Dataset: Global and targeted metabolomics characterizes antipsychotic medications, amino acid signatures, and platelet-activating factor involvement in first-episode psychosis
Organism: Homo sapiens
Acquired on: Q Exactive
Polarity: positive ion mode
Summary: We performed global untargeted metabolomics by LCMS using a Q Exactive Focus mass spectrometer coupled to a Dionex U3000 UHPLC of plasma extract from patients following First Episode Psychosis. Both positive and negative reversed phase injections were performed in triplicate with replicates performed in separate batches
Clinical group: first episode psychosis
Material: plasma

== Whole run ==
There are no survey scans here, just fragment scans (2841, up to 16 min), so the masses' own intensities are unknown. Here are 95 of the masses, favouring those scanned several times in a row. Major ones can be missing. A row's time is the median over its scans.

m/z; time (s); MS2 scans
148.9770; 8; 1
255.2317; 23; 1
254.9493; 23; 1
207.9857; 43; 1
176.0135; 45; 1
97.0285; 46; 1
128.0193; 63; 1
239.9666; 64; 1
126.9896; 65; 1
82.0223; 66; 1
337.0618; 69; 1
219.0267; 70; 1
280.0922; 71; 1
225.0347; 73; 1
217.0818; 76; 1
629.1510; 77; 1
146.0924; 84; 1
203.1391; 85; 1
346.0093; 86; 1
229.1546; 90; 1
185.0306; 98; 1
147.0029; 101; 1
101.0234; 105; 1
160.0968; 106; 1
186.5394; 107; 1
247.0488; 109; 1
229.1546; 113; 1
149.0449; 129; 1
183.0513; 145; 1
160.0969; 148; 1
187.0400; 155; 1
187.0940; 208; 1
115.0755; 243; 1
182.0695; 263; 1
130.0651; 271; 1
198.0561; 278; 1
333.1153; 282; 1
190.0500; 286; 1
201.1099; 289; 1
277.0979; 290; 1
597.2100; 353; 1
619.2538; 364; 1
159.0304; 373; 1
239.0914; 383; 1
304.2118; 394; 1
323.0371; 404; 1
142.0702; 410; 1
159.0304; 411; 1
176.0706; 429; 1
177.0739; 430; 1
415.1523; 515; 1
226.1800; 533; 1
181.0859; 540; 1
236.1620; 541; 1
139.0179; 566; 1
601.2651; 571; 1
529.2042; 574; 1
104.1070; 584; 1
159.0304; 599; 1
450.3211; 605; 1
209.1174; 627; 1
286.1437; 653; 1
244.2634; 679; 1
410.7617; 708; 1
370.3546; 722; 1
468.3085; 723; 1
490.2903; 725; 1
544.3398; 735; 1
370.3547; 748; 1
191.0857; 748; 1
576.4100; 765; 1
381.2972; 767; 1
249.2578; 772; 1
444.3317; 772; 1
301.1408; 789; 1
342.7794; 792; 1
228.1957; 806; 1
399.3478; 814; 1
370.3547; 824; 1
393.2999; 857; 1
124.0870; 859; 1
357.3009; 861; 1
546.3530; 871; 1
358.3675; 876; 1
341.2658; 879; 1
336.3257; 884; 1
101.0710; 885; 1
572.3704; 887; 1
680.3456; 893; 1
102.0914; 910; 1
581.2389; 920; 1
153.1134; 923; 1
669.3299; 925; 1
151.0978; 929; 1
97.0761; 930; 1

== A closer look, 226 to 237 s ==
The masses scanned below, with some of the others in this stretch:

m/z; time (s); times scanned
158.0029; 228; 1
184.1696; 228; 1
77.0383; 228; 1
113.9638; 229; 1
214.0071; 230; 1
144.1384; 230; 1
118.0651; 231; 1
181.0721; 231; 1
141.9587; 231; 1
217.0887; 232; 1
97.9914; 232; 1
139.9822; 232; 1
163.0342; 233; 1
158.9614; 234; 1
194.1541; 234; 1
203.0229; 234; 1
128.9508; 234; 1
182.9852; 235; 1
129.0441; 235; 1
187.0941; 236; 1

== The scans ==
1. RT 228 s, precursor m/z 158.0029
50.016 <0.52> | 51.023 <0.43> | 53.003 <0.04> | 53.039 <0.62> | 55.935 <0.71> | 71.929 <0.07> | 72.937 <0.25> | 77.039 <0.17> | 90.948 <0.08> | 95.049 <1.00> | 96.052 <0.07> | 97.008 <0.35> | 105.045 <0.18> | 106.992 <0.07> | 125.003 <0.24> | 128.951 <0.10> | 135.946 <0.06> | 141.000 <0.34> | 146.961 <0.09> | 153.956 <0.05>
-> Not annotated.

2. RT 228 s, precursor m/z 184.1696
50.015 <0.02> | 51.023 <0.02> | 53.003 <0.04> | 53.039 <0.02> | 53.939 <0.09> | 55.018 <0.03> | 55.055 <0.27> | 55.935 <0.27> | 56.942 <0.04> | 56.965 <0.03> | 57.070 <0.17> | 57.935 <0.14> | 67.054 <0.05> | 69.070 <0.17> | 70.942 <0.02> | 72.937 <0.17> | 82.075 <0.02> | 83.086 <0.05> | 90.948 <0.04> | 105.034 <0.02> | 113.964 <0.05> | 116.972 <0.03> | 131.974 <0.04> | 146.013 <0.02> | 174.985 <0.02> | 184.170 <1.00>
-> Composition C11H22NO+; not identified further.

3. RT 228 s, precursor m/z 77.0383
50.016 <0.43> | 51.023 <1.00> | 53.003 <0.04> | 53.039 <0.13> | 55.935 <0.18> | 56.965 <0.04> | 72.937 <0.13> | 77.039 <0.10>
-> Tentatively Phenol, Oc1ccccc1 (C6H6O, [M+H-H2O]+).
Ranked candidates for C6H6O [M+H-H2O]+:
Phenol, Oc1ccccc1 0.68
something else 0.32
Fragment ions:
77.039 C6H5+ (precursor)
51.023 C4H3+
50.016 C4H2+•

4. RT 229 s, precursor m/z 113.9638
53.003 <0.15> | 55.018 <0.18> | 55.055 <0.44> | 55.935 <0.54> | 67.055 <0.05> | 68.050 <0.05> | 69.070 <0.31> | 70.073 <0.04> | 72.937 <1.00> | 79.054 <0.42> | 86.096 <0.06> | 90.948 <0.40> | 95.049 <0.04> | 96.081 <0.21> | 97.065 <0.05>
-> Probably not a sample metabolite as such: iron adduct ion, FeC2H4NO+.

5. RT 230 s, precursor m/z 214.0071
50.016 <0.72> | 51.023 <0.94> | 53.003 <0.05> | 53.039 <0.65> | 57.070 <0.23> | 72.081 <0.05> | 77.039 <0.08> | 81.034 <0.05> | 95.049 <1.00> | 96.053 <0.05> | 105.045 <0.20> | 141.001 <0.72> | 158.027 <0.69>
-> Unknown.

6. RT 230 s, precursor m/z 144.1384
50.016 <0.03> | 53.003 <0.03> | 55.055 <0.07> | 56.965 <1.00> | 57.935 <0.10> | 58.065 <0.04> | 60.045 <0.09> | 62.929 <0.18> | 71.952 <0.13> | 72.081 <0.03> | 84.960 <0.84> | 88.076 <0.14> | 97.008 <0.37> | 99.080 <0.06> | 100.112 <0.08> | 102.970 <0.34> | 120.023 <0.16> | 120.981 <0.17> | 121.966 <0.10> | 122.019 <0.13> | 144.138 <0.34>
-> Composition C8H18NO+; not identified further. This scan alone may not settle the call. Much of the strong signal is not assigned to this ion.

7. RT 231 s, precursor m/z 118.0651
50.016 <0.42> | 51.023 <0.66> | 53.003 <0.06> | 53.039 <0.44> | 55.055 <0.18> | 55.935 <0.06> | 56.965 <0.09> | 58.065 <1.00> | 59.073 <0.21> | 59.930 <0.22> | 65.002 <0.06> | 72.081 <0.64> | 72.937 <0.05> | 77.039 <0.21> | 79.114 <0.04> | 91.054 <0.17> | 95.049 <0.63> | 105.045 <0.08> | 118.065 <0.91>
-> Composition C8H8N+; not identified further.

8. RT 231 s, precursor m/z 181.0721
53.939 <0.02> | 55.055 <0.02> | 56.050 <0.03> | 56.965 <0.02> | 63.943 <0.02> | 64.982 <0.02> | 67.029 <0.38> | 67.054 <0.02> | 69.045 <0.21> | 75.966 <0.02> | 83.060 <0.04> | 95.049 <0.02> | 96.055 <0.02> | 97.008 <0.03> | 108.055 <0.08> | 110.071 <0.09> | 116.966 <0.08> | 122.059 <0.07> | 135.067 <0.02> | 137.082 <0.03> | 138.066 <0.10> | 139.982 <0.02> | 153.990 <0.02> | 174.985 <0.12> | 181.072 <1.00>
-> Likely Theobromine, Cn1cnc2c1c(=O)[nH]c(=O)n2C (C7H8N4O2, [M+H]+).
Ranked candidates for C7H8N4O2 [M+H]+:
Theobromine, Cn1cnc2c1c(=O)[nH]c(=O)n2C 0.88
something else 0.12
Fragment ions:
181.072 C7H9N4O2+ (precursor)
138.066 C6H8N3O+
137.082 C6H9N4+
135.067 C6H7N4+
122.059 C5H6N4+•
110.071 C5H8N3+
108.055 C5H6N3+
96.055 C4H6N3+
83.060 C4H7N2+
69.045 C3H5N2+
67.054 C5H7+
67.029 C3H3N2+
56.050 C3H6N+
55.055 C4H7+

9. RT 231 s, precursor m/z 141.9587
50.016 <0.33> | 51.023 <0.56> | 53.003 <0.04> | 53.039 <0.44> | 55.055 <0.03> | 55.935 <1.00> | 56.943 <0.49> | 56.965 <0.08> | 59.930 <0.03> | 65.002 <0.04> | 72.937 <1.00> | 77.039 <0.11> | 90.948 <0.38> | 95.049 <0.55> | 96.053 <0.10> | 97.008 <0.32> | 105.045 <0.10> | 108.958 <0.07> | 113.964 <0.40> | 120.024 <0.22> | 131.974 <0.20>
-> Probably not a sample metabolite as such: iron adduct ion, FeC3H4NO2+.

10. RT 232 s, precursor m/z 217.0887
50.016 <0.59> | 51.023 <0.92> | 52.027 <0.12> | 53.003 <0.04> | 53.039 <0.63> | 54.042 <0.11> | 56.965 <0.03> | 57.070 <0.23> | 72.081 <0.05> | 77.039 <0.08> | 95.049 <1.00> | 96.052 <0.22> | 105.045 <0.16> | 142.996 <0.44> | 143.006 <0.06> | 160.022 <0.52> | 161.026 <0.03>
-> Small ions: 95.049 C6H7O+, 57.070 C4H9+, 53.039 C4H5+, 51.023 C4H3+. Ranked ion formulas (unconfirmed): C10H17O3S+ 0.36.

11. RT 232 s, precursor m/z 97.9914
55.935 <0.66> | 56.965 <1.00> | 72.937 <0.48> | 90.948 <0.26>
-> Likely inorganic or metal-containing ion.

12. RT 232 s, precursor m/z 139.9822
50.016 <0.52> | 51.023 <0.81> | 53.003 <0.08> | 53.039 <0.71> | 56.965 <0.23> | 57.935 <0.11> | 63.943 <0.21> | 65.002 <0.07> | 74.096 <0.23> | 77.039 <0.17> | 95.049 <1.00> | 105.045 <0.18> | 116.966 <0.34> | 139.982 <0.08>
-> Unknown.

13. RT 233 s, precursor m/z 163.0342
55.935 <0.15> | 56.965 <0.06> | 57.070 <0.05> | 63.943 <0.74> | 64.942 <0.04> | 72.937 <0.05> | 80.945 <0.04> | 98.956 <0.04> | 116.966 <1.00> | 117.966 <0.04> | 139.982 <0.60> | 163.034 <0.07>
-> Likely inorganic or metal-containing ion.

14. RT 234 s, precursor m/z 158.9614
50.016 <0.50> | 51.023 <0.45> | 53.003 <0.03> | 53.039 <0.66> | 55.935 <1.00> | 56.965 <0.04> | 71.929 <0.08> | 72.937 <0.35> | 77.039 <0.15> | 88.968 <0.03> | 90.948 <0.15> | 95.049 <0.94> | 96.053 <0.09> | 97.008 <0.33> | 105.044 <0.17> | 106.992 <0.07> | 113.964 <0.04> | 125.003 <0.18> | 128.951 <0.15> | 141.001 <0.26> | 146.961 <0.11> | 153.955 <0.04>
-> Likely salt cluster ion.

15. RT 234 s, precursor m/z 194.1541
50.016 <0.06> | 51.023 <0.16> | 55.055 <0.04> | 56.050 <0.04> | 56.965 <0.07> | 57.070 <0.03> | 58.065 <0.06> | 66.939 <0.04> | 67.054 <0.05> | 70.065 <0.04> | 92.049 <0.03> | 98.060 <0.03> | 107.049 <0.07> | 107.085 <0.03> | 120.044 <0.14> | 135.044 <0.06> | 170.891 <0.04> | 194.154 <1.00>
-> Ion formula probably C12H20NO+. This scan alone may not settle the call.
Fragment ions:
194.154 C12H20NO+ (precursor)
107.085 C8H11+
107.049 C7H7O+
98.060 C5H8NO+
92.049 C6H6N+
70.065 C4H8N+
67.054 C5H7+
58.065 C3H8N+
57.070 C4H9+
56.050 C3H6N+
55.055 C4H7+
51.023 C4H3+
50.016 C4H2+•

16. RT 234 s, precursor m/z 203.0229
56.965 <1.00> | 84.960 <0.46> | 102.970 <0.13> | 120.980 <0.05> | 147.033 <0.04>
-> Likely inorganic or metal-containing ion.

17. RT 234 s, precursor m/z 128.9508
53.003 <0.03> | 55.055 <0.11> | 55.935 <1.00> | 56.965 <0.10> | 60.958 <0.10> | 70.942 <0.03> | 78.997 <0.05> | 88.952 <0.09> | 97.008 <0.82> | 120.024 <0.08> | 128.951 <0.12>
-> Probably not a sample metabolite as such: iron adduct ion, FeC2H3NO2+.

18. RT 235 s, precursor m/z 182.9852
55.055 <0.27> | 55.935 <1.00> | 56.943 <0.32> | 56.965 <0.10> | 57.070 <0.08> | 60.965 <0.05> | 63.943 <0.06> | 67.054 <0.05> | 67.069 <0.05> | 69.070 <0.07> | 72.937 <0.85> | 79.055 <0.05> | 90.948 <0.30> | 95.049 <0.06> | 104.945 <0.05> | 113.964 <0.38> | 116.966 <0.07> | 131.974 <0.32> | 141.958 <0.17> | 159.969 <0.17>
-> Likely inorganic or metal-containing ion.

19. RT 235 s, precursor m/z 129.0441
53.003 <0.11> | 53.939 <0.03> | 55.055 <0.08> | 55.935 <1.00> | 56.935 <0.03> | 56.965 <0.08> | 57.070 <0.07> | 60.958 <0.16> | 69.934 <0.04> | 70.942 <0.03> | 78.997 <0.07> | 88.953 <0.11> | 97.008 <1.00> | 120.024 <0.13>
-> Small ions: 55.055 C4H7+.

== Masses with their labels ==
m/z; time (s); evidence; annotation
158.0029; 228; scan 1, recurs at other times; not assigned (perhaps background, or a peak's tail)
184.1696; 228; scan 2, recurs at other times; probably C11H22NO+ (perhaps background, or a peak's tail)
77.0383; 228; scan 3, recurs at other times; tentatively Phenol, C6H6O [M+H-H2O]+ (perhaps background, or a peak's tail)
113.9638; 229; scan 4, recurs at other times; probably an iron adduct ion (perhaps background, or a peak's tail)
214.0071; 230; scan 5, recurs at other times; not assigned (perhaps background, or a peak's tail)
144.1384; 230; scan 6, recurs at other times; probably C8H18NO+ (the spectrum may be mixed) (perhaps background, or a peak's tail)
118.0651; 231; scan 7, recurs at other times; probably C8H8N+ (perhaps background, or a peak's tail)
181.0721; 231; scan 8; likely Theobromine, C7H8N4O2 [M+H]+
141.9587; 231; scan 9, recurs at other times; probably an iron adduct ion (perhaps background, or a peak's tail)
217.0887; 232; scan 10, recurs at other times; not assigned (perhaps background, or a peak's tail)
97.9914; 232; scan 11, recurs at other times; probably an inorganic or metal-containing ion (perhaps background, or a peak's tail)
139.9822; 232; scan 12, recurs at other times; not assigned (perhaps background, or a peak's tail)
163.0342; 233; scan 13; probably an inorganic or metal-containing ion
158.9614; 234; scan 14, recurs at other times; probably a salt cluster ion (perhaps background, or a peak's tail)
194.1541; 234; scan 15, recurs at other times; tentatively C12H20NO+ (perhaps background, or a peak's tail)
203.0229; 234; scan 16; probably an inorganic or metal-containing ion
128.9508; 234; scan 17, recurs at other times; probably an iron adduct ion (perhaps background, or a peak's tail)
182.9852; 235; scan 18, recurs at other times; probably an inorganic or metal-containing ion (perhaps background, or a peak's tail)
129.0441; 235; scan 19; not assigned
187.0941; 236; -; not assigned